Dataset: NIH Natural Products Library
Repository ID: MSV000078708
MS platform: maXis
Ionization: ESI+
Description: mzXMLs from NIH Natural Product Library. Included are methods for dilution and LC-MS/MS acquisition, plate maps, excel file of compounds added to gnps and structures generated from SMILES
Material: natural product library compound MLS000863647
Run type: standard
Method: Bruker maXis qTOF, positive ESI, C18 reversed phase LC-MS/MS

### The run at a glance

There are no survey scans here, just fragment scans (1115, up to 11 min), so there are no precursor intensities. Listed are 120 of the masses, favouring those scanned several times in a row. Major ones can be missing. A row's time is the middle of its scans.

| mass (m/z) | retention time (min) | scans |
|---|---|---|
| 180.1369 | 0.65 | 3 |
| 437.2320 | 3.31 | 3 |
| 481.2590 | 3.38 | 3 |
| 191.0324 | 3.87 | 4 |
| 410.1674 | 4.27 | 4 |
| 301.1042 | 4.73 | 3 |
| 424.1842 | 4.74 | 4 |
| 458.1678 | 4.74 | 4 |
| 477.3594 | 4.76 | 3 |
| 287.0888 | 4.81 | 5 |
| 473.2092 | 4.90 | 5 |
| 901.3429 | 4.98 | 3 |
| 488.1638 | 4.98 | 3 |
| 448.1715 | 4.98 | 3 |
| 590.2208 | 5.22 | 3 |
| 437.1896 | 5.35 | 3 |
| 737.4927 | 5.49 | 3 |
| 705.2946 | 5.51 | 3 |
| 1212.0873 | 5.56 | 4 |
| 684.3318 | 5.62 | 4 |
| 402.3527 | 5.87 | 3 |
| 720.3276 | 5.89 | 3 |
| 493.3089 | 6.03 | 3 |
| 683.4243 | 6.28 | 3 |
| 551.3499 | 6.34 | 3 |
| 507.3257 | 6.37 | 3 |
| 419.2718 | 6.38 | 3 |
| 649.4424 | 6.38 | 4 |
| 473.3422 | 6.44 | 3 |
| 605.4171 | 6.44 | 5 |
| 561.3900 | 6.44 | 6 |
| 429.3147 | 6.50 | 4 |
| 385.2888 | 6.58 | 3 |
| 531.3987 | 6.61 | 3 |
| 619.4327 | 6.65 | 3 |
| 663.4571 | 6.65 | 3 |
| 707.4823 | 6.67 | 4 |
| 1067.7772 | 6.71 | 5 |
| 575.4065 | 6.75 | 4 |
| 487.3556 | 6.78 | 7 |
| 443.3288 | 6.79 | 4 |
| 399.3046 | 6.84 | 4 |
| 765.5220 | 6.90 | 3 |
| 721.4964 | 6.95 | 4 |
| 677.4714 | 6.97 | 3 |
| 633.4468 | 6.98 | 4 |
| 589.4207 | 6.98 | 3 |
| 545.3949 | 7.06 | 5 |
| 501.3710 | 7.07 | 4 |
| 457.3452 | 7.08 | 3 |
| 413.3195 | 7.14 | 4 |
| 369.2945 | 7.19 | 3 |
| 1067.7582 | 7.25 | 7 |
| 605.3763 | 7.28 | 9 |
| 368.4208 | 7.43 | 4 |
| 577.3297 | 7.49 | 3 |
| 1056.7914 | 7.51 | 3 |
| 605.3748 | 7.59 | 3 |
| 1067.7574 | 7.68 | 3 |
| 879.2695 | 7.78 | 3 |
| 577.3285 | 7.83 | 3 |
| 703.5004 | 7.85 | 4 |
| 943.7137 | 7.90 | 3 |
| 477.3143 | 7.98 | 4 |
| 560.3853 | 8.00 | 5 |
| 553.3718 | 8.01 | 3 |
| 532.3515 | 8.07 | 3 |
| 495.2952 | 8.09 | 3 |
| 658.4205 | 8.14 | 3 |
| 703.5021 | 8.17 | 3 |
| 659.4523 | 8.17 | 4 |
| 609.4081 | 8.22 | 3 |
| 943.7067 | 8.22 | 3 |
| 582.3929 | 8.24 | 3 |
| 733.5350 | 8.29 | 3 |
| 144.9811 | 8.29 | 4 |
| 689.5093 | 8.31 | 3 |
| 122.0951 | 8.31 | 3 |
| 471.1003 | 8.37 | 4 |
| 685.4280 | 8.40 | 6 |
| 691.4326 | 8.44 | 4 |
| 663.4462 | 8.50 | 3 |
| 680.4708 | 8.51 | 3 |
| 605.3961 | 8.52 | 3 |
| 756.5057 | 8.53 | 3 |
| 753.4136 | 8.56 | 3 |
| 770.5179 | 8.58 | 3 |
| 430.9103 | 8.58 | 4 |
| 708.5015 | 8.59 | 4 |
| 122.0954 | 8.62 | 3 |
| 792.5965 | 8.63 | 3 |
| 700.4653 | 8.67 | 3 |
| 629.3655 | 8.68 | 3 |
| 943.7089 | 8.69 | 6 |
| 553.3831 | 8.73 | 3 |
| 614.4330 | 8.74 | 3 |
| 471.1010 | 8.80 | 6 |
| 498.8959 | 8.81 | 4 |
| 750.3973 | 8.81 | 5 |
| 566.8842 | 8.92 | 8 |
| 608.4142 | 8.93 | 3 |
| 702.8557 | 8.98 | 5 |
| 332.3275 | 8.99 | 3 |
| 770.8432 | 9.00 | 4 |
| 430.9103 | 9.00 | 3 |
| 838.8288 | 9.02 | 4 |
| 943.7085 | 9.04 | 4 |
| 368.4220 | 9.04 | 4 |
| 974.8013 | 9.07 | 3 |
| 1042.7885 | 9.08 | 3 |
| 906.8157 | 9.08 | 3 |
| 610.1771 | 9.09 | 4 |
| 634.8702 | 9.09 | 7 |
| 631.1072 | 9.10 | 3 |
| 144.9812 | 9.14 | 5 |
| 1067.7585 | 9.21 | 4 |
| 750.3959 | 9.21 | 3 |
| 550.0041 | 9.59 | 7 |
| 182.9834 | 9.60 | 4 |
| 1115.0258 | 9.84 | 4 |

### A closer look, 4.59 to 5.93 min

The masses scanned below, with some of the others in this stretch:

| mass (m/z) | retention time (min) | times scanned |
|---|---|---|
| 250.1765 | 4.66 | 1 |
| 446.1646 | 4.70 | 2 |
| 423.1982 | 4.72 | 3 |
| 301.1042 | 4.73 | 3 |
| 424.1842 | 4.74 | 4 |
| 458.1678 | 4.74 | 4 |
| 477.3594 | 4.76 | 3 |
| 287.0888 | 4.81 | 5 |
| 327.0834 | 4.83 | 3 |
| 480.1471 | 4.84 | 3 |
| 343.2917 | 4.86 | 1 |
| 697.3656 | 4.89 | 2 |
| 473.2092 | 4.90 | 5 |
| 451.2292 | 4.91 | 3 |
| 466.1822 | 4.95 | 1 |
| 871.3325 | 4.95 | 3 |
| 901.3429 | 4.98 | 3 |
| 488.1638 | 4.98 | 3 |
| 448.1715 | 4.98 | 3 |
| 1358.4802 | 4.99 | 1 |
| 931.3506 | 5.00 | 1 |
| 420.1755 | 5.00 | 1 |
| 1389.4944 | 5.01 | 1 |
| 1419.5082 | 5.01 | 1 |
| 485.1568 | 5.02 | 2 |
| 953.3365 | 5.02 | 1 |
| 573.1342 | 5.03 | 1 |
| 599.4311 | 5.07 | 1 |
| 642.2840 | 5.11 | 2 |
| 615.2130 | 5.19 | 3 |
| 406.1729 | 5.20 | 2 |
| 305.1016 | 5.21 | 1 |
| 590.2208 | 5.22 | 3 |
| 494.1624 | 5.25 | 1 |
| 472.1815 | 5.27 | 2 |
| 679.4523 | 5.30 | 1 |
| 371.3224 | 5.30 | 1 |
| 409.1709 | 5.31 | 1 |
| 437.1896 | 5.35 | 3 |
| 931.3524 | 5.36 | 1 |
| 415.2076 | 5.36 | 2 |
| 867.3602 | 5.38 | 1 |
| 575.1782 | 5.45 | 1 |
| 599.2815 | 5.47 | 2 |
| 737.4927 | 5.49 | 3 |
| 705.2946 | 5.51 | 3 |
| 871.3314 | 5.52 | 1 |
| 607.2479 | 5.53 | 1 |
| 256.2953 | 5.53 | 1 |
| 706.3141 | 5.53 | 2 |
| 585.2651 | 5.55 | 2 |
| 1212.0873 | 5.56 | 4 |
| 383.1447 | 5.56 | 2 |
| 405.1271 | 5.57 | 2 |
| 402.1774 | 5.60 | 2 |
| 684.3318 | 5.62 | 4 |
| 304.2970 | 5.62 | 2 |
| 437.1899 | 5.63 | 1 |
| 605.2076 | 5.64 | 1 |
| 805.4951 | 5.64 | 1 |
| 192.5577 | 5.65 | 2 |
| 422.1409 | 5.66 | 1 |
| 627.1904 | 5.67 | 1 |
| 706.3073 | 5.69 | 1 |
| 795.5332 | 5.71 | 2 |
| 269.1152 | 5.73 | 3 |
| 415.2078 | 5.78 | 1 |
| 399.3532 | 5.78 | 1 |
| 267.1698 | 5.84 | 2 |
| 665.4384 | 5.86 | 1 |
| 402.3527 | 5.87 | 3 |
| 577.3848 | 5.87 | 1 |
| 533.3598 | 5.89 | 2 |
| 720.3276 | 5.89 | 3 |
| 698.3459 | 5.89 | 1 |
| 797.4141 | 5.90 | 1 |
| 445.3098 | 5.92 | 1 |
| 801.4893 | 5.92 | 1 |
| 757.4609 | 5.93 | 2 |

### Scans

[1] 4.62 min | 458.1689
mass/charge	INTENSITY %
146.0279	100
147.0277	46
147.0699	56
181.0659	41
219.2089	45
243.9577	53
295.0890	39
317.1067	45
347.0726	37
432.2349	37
Ion formula probably C26H24N3O5+. A better scan would help confirm this.
Annotated peaks:
m/z 181.0659 C13H9O+
m/z 295.0890 C20H11N2O+
m/z 317.1067 C23H13N2+

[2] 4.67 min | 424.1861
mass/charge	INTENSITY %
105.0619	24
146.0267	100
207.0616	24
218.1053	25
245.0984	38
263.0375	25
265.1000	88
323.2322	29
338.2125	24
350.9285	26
Ion formula probably C23H26N3O5+. Another ion of the same compound would help confirm this.
Annotated peaks:
m/z 245.0984 C18H13O+

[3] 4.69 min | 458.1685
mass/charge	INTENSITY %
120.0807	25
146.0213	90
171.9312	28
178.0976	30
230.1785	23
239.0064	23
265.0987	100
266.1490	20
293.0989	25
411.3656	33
Tentatively O=C(O)C(Cc1ccccc1)NC(=O)C(Cc1ccccc1)n1c(=O)[nH]c2ccccc2c1=O (C26H23N3O5, [M+H]+).
Ranked candidates for C26H23N3O5 [M+H]+:
O=C(O)C(Cc1ccccc1)NC(=O)C(Cc1ccccc1)n1c(=O)[nH]c2ccccc2c1=O, p=0.66
none of these, p=0.34
Annotated peaks:
m/z 120.0807 C8H10N+
m/z 178.0976 C9H12N3O+
m/z 265.0987 C16H13N2O2+
m/z 293.0989 C22H13O+

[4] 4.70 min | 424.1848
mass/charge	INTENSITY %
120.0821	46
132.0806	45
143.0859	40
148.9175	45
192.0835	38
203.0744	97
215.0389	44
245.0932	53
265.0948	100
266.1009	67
Tentative formulas, best first: C23H26N3O5+, score 0.17. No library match.

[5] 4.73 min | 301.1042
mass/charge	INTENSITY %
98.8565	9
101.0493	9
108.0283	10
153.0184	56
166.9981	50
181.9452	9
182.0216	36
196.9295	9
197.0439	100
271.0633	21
Likely formula C17H16O5 ([M+H]+, ion C17H17O5+).
Ranked candidates for C17H16O5 [M+H]+:
COc1cc(O)c(C(=O)C=Cc2ccccc2)c(O)c1OC, p=0.21
COc1cc(O)c(OC)c(O)c1C(=O)C=Cc1ccccc1, p=0.13
COc1cc(O)c(C(=O)C=Cc2ccccc2)c(OC)c1O, p=0.07
COc1cc(OC)c(C(=O)C=Cc2ccccc2)c(O)c1O, p=0.06
none of these, p=0.53
Annotated peaks:
m/z 153.0184 C7H5O4+
m/z 197.0439 C9H9O5+
m/z 271.0633 C15H11O5+ (C2H6 lost)

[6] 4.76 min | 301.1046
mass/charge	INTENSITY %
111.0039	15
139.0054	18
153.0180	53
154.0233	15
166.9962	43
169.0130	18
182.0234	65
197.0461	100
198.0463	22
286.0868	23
Likely formula C17H16O5 ([M+H]+, ion C17H17O5+).
Ranked candidates for C17H16O5 [M+H]+:
COc1cc(O)c(C(=O)C=Cc2ccccc2)c(O)c1OC, p=0.21
COc1cc(O)c(OC)c(O)c1C(=O)C=Cc1ccccc1, p=0.13
COc1cc(OC)c(C(=O)C=Cc2ccccc2)c(O)c1O, p=0.11
COc1cc(O)c(O)c(OC)c1C(=O)C=Cc1ccccc1, p=0.03
none of these, p=0.52
Annotated peaks:
m/z 153.0180 C7H5O4+
m/z 169.0130 C7H5O5+
m/z 197.0461 C9H9O5+

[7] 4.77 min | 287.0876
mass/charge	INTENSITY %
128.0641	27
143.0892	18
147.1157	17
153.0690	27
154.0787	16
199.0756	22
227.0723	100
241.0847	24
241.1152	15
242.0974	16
Likely formula C16H14O5 ([M+H]+, ion C16H15O5+). A better scan would help confirm this.
Ranked candidates for C16H14O5 [M+H]+:
Cc1coc2cc3oc(=O)c(CCC(=O)O)c(C)c3cc12, p=0.35
(4,8-dimethyl-2-oxofuro[2,3-h]chromen-9-yl)methyl acetate, CC(=O)OCc1c(C)oc2ccc3c(C)cc(=O)oc3c12, p=0.03
none of these, p=0.62
Annotated peaks:
m/z 153.0690 C12H9+
m/z 199.0756 C13H11O2+ (C3H4O3 lost)
m/z 227.0723 C14H11O3+ (C2H4O2 lost)
m/z 241.0847 C15H13O3+ (CH2O2 lost)

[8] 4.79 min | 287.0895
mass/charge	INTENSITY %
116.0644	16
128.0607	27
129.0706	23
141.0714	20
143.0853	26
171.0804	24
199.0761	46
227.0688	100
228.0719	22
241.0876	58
Likely formula C16H14O5 ([M+H]+, ion C16H15O5+).
Ranked candidates for C16H14O5 [M+H]+:
Cc1coc2cc3oc(=O)c(CCC(=O)O)c(C)c3cc12, p=0.48
(4,8-dimethyl-2-oxofuro[2,3-h]chromen-9-yl)methyl acetate, CC(=O)OCc1c(C)oc2ccc3c(C)cc(=O)oc3c12, p=0.04
none of these, p=0.48
Annotated peaks:
m/z 129.0706 C10H9+
m/z 141.0714 C11H9+
m/z 143.0853 C11H11+
m/z 171.0804 C12H11O+
m/z 199.0761 C13H11O2+ (C3H4O3 lost)
m/z 227.0688 C14H11O3+ (C2H4O2 lost)
m/z 241.0876 C15H13O3+ (CH2O2 lost)

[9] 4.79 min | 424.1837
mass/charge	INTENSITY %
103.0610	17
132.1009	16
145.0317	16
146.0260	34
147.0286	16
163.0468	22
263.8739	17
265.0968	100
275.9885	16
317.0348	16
Ion formula probably C23H26N3O5+.

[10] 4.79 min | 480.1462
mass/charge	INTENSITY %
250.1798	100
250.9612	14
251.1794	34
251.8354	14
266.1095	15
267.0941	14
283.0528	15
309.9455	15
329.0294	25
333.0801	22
Ion formula probably C26H23N3NaO5+. Another ion of the same compound would help confirm this.

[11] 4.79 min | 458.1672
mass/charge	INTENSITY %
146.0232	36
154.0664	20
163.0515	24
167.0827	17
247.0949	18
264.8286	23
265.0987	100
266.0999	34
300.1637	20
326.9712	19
Ion formula probably C26H24N3O5+.
Ranked candidates for C26H23N3O5 [M+H]+:
O=C(O)C(Cc1ccccc1)NC(=O)C(Cc1ccccc1)n1c(=O)[nH]c2ccccc2c1=O, p=0.50
none of these, p=0.50
Annotated peaks:
m/z 154.0664 C11H8N+
m/z 163.0515 C8H7N2O2+
m/z 167.0827 C8H11N2O2+
m/z 247.0949 C14H15O4+
m/z 265.0987 C16H13N2O2+

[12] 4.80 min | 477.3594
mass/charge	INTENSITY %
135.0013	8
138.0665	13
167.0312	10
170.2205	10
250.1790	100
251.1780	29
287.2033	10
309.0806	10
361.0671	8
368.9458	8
Tentative formulas, best first: C29H49O5+, score 0.10. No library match.

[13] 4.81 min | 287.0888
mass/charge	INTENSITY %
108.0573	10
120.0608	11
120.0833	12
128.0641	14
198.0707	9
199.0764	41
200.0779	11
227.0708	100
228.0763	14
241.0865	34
Tentatively Cc1coc2cc3oc(=O)c(CCC(=O)O)c(C)c3cc12 (C16H14O5, [M+H]+). Class: Coumarins and derivatives.
Ranked candidates for C16H14O5 [M+H]+:
Cc1coc2cc3oc(=O)c(CCC(=O)O)c(C)c3cc12, p=0.68
none of these, p=0.32
Annotated peaks:
m/z 199.0764 C13H11O2+ (C3H4O3 lost)
m/z 227.0708 C14H11O3+ (C2H4O2 lost)
m/z 241.0865 C15H13O3+ (CH2O2 lost)

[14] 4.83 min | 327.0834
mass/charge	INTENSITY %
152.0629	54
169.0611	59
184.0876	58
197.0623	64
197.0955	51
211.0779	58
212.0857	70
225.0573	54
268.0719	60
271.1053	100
No confident formula. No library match.

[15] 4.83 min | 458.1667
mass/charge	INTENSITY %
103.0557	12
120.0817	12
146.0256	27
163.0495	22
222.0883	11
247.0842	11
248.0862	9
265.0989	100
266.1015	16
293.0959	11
Likely O=C(O)C(Cc1ccccc1)NC(=O)C(Cc1ccccc1)n1c(=O)[nH]c2ccccc2c1=O (C26H23N3O5, [M+H]+).
Ranked candidates for C26H23N3O5 [M+H]+:
O=C(O)C(Cc1ccccc1)NC(=O)C(Cc1ccccc1)n1c(=O)[nH]c2ccccc2c1=O, p=0.71
none of these, p=0.29
Annotated peaks:
m/z 103.0557 C8H7+
m/z 120.0817 C8H10N+ phenylalanine immonium
m/z 163.0495 C8H7N2O2+ (*n1c(=O)[nH]c2ccccc2c1=O)
m/z 222.0883 C10H12N3O3+

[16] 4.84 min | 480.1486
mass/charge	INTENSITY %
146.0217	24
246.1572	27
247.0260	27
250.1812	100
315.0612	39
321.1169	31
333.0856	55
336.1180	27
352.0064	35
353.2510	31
Ion formula probably C26H23N3NaO5+. Another ion of the same compound would help confirm this.
Annotated peaks:
m/z 315.0612 C18H12NaO4+

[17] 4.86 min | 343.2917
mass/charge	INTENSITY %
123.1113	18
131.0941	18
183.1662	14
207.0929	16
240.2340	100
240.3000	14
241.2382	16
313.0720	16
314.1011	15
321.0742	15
Ion formula probably C19H39N2O3+. Some main peaks are unassigned, so the spectrum may be mixed.

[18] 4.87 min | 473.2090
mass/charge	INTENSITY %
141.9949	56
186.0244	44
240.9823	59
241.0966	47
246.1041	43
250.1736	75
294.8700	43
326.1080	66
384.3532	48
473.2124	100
Likely formula C28H28N2O5 ([M+H]+, ion C28H29N2O5+). A better scan would help confirm this.
Annotated peaks:
m/z 241.0966 C14H13N2O2+
m/z 473.2124 C28H29N2O5+ precursor

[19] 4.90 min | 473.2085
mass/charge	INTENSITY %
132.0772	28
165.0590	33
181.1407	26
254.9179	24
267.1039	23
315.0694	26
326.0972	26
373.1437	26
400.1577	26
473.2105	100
Likely formula C28H28N2O5 ([M+H]+, ion C28H29N2O5+). A better scan would help confirm this.
Ranked candidates for C28H28N2O5 [M+H]+:
Cc1coc2c(C)c3oc(=O)c(CCC(=O)N4CC5CC(C4)c4cccc(=O)n4C5)c(C)c3cc12, p=0.11
Cc1oc2cc3oc(=O)c(CCC(=O)N4CC5CC(C4)c4cccc(=O)n4C5)c(C)c3cc2c1C, p=0.07
none of these, p=0.82
Annotated peaks:
m/z 267.1039 C17H15O3+
m/z 315.0694 C20H11O4+
m/z 373.1437 C24H21O4+
m/z 400.1577 C25H22NO4+ (C3H7NO lost)
m/z 473.2105 C28H29N2O5+ precursor

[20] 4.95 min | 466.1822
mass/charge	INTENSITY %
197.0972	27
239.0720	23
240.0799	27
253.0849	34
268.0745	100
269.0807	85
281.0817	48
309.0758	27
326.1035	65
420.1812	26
Likely formula C26H27NO7 ([M+H]+, ion C26H28NO7+).
Annotated peaks:
m/z 197.0972 C14H13O+
m/z 239.0720 C15H11O3+
m/z 240.0799 C18H10N+
m/z 253.0849 C16H13O3+
m/z 269.0807 C16H13O4+
m/z 281.0817 C17H13O4+
m/z 309.0758 C18H13O5+
m/z 326.1035 C18H16NO5+
m/z 420.1812 C25H26NO5+ (CH2O2 lost)

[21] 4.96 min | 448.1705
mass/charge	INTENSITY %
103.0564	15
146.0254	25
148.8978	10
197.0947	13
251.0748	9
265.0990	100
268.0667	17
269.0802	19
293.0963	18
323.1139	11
Ion formula probably C26H26NO6+. Another ion of the same compound would help confirm this.
Annotated peaks:
m/z 103.0564 C8H7+
m/z 197.0947 C14H13O+
m/z 265.0990 C21H13+
m/z 269.0802 C16H13O4+

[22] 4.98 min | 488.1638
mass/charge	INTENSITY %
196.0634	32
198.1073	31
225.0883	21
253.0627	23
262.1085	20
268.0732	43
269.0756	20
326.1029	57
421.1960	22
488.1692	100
Appears at about the same time as scan 20, and the two masses fit one molecule, C26H27NO7, as [M+H]+ there and [M+Na]+ here. The ion is then C26H27NNaO7+.
Annotated peaks:
m/z 225.0883 C13H14NaO2+
m/z 488.1692 C26H27NNaO7+ precursor

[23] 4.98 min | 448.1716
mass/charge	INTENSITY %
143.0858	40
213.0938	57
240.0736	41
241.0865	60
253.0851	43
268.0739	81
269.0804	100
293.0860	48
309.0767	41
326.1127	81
Ion formula probably C26H26NO6+. Another ion of the same compound would help confirm this.
Annotated peaks:
m/z 143.0858 C11H11+
m/z 213.0938 C14H13O2+
m/z 241.0865 C15H13O3+
m/z 253.0851 C16H13O3+
m/z 269.0804 C16H13O4+
m/z 309.0767 C18H13O5+

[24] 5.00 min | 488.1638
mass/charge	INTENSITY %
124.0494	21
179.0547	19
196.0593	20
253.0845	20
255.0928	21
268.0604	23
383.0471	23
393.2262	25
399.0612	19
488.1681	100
Appears at about the same time as scan 20, and together they fit one molecule, C26H27NO7, as [M+H]+ there and [M+Na]+ here. The ion is then C26H27NNaO7+.
Annotated peaks:
m/z 179.0547 C6H11O6+
m/z 488.1681 C26H27NNaO7+ precursor

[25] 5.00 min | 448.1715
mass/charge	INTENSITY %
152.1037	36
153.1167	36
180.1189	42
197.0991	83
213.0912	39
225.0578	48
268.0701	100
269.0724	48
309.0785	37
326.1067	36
Ion formula probably C26H26NO6+. Another ion of the same compound would help confirm this. Some main peaks are unassigned, so the spectrum may be mixed.

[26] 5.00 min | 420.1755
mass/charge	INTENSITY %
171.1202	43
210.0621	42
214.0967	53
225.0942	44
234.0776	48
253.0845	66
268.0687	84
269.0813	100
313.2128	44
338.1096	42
Tentative formulas, best first: C21H27FN3O3S+, score 0.77; C20H26N3O7+, score 0.13. The first would be C21H26FN3O3S as [M+H]+. If C21H27FN3O3S+: assigned product ions: 269.0813 C17H14FS+, 253.0845 C16H13O3+, 234.0776 C13H13FNS+. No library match.

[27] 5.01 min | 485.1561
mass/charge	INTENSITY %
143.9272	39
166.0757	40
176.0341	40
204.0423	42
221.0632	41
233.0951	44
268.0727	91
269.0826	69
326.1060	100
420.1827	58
Ion formula probably C27H26NaO7+. Another ion of the same compound would help confirm this.
Annotated peaks:
m/z 221.0632 C6H14NaO7+
m/z 269.0826 C16H13O4+

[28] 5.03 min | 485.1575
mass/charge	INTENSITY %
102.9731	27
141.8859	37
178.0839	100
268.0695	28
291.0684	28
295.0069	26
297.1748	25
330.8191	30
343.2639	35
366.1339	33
Ion formula probably C27H26NaO7+. Another ion of the same compound would help confirm this. Some main peaks are unassigned, so the spectrum may be mixed.

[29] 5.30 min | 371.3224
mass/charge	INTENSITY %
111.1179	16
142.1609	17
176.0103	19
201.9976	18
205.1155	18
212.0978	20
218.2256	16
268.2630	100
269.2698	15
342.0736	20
No confident formula. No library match.

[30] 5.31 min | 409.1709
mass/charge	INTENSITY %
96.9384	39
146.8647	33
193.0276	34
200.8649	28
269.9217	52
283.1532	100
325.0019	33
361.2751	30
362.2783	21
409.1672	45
Ion formula probably C21H26N2NaO5+. Another ion of the same compound would help confirm this. Some main peaks are unassigned, so the spectrum may be mixed.

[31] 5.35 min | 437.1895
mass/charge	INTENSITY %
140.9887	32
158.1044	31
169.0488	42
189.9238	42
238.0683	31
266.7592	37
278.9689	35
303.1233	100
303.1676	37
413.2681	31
Ion formula probably C24H30NaO6+. A better scan would help confirm this.

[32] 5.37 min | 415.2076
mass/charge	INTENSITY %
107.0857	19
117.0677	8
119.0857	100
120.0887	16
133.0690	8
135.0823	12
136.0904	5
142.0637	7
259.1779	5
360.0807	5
Likely formula C22H32O6 ([M+Na]+, ion C22H32NaO6+).
Annotated peaks:
m/z 107.0857 C8H11+
m/z 119.0857 C9H11+
m/z 135.0823 C9H11O+

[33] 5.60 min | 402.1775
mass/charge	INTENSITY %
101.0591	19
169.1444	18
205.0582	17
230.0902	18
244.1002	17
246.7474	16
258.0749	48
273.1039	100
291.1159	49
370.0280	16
Ion formula probably C24H24N3O3+.
Ranked candidates for C24H23N3O3 [M+H]+:
COc1ccccc1-c1[nH]c(C(=O)NCC2CCCO2)cc2c3ccccc3nc1-2, p=0.18
COc1cccc(-c2[nH]c(C(=O)NCC3CCCO3)cc3c4ccccc4nc2-3)c1, p=0.12
COc1ccc(-c2[nH]c(C(=O)NCC3CCCO3)cc3c4ccccc4nc2-3)cc1, p=0.11
COc1ccc(-c2nc(C(=O)NCC3CCCO3)cc3c2[nH]c2ccccc23)cc1, p=0.10
COc1cccc(-c2nc(C(=O)NCC3CCCO3)cc3c2[nH]c2ccccc23)c1, p=0.05
none of these, p=0.44
Annotated peaks:
m/z 101.0591 C5H9O2+
m/z 273.1039 C18H13N2O+

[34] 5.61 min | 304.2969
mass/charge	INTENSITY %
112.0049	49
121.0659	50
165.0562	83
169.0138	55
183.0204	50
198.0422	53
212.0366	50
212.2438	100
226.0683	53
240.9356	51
Ion formula probably C21H38N+. A better scan would help confirm this. Some main peaks are unassigned, so the spectrum may be mixed.

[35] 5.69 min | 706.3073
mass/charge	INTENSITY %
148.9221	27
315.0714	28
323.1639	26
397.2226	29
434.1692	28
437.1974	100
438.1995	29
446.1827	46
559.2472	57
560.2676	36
No confident formula. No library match.

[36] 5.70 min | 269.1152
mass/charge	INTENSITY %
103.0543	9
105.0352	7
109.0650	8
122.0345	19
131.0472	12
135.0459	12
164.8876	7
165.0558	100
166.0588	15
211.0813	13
Likely formula C17H16O3 ([M+H]+, ion C17H17O3+). Class: Linear 1,3-diarylpropanoids.
Ranked candidates for C17H16O3 [M+H]+:
2',6'-dimethoxychalcone, COc1cccc(OC)c1C(=O)C=Cc1ccccc1, p=0.14
1-(2,4-dimethoxyphenyl)-3-phenylprop-2-en-1-one, COc1ccc(C(=O)C=Cc2ccccc2)c(OC)c1, p=0.13
1-(2,5-dimethoxyphenyl)-3-phenylprop-2-en-1-one, COc1ccc(OC)c(C(=O)C=Cc2ccccc2)c1, p=0.12
COc1cc(C)cc(C(=O)C=Cc2ccccc2)c1O, p=0.06
1-(2,3-dimethoxyphenyl)-3-phenylprop-2-en-1-one, COc1cccc(C(=O)C=Cc2ccccc2)c1OC, p=0.05
none of these, p=0.50
Annotated peaks:
m/z 103.0543 C8H7+
m/z 105.0352 C7H5O+
m/z 109.0650 C7H9O+
m/z 135.0459 C8H7O2+
m/z 165.0558 C9H9O3+

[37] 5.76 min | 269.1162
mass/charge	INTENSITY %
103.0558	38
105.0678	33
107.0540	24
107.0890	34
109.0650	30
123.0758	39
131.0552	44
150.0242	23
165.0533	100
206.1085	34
Likely formula C17H16O3 ([M+H]+, ion C17H17O3+). Some main peaks are unassigned, so the spectrum may be mixed.

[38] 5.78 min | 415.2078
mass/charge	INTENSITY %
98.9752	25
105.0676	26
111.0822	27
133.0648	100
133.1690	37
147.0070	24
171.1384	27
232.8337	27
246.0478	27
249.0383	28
Ion formula probably C24H31O6+. A better scan would help confirm this. Some main peaks are unassigned, so the spectrum may be mixed.

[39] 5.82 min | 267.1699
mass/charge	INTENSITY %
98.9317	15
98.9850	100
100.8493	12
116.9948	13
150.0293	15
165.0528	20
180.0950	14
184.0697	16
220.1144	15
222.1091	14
Ion formula C12H28O4P+; adduct and structure open. A better scan would help confirm this. Some main peaks are unassigned, so the spectrum may be mixed.

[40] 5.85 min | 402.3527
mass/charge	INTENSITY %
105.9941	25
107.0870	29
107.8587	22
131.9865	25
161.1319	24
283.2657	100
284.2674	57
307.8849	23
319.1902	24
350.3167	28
Ion formula probably C23H48NO4+. A better scan would help confirm this. Some main peaks are unassigned, so the spectrum may be mixed.

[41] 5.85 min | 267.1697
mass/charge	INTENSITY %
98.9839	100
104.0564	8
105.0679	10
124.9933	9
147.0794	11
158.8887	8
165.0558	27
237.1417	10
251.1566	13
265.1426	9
Ion formula C12H28O4P+; adduct and structure open. A better scan would help confirm this.
Ranked candidates for C12H27O4P [M+H]+:
Tributyl phosphate, CCCCOP(=O)(OCCCC)OCCCC, p=0.31
Triisobutyl phosphate, CC(C)COP(=O)(OCC(C)C)OCC(C)C, p=0.04
none of these, p=0.65
Annotated peaks:
m/z 98.9839 H4O4P+

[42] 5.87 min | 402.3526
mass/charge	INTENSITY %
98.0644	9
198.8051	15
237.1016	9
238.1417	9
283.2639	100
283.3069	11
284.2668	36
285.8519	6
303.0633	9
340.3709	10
Ion formula probably C23H48NO4+. A better scan would help confirm this.
Annotated peaks:
m/z 283.2639 C18H35O2+

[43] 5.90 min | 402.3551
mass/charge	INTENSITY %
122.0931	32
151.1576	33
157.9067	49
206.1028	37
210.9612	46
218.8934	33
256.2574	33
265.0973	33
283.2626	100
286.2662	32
Ion formula probably C23H48NO4+. A better scan would help confirm this. Some main peaks are unassigned, so the spectrum may be mixed.

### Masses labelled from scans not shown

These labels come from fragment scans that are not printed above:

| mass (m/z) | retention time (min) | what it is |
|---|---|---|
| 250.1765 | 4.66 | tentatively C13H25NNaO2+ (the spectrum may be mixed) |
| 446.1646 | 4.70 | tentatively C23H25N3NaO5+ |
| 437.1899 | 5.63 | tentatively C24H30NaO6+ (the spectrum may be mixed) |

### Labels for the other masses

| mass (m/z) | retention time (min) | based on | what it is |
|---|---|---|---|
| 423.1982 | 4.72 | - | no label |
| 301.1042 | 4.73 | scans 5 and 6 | probably C17H16O5 [M+H]+ |
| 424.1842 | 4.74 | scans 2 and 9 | tentatively C23H26N3O5+ |
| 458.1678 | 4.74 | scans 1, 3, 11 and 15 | likely O=C(O)C(Cc1ccccc1)NC(=O)C(Cc1ccccc1)n1c(=O)[nH]c2ccccc2c1=O, C26H23N3O5 [M+H]+ |
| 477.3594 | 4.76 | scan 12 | no label |
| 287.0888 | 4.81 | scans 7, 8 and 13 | tentatively Cc1coc2cc3oc(=O)c(CCC(=O)O)c(C)c3cc12, C16H14O5 [M+H]+ |
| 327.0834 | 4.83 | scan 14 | no label |
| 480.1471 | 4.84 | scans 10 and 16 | tentatively C26H23N3NaO5+ |
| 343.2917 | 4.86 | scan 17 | tentatively C19H39N2O3+ (the spectrum may be mixed) |
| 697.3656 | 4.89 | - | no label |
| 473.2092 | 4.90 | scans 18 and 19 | probably C28H28N2O5 [M+H]+ |
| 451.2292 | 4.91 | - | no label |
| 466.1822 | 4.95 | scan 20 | probably C26H27NO7 [M+H]+ |
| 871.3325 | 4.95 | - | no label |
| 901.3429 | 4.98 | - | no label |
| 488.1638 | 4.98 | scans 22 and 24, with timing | probably [M+Na]+ of the molecule that gives 466.1822 (C26H27NO7) |
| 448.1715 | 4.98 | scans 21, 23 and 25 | tentatively C26H26NO6+ |
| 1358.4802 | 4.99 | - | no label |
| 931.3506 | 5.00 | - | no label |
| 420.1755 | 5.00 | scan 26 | no label |
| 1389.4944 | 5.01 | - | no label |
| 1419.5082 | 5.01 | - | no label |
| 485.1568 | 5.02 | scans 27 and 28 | tentatively C27H26NaO7+ |
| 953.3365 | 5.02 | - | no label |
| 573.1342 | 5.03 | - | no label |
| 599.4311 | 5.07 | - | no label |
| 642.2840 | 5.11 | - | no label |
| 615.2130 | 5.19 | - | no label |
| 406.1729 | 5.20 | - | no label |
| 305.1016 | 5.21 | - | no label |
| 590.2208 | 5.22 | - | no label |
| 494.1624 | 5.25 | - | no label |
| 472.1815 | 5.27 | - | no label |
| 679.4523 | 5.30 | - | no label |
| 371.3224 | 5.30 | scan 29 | no label |
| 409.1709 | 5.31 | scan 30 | tentatively C21H26N2NaO5+ (the spectrum may be mixed) |
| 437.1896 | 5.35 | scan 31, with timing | tentatively C24H30NaO6+, though it may just be [M+2Na-H]+ of the molecule that gives 415.2076 (C22H32O6) |
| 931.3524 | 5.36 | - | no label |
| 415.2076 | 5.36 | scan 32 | probably C22H32O6 [M+Na]+ |
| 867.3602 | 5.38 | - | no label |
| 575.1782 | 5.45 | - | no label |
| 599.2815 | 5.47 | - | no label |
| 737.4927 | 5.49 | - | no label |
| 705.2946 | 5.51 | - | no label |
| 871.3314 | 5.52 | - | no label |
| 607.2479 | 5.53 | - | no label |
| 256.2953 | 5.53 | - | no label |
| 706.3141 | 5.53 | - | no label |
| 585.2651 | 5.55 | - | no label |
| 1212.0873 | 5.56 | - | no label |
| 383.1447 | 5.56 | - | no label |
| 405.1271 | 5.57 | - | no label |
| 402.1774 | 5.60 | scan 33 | tentatively C24H24N3O3+ |
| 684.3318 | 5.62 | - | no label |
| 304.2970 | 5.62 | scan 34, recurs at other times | tentatively C21H38N+ (the spectrum may be mixed) (perhaps background, or a peak's tail) |
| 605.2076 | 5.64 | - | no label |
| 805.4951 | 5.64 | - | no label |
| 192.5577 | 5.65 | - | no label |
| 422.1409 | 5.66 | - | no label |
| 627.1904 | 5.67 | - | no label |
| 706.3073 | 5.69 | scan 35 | no label |
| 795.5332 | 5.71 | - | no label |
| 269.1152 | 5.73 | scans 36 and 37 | probably C17H16O3 [M+H]+ |
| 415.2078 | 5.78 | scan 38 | tentatively C24H31O6+ (the spectrum may be mixed) |
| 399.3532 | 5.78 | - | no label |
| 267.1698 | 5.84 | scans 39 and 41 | probably C12H28O4P+ (the spectrum may be mixed) |
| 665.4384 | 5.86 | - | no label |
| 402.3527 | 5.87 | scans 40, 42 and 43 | tentatively C23H48NO4+ (the spectrum may be mixed) |
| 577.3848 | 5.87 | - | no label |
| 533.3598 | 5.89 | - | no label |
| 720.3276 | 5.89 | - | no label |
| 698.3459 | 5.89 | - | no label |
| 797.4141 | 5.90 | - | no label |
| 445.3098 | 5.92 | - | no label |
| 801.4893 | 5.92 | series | probably an ethoxylated polymer, one of a series with steps of C2H4O |
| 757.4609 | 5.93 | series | probably an ethoxylated polymer, one of a series with steps of C2H4O |

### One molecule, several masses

- At 4.95 min, 2 masses probably come from one molecule, C26H27NO7: 466.1822 [M+H]+ and 488.1638 [M+Na]+.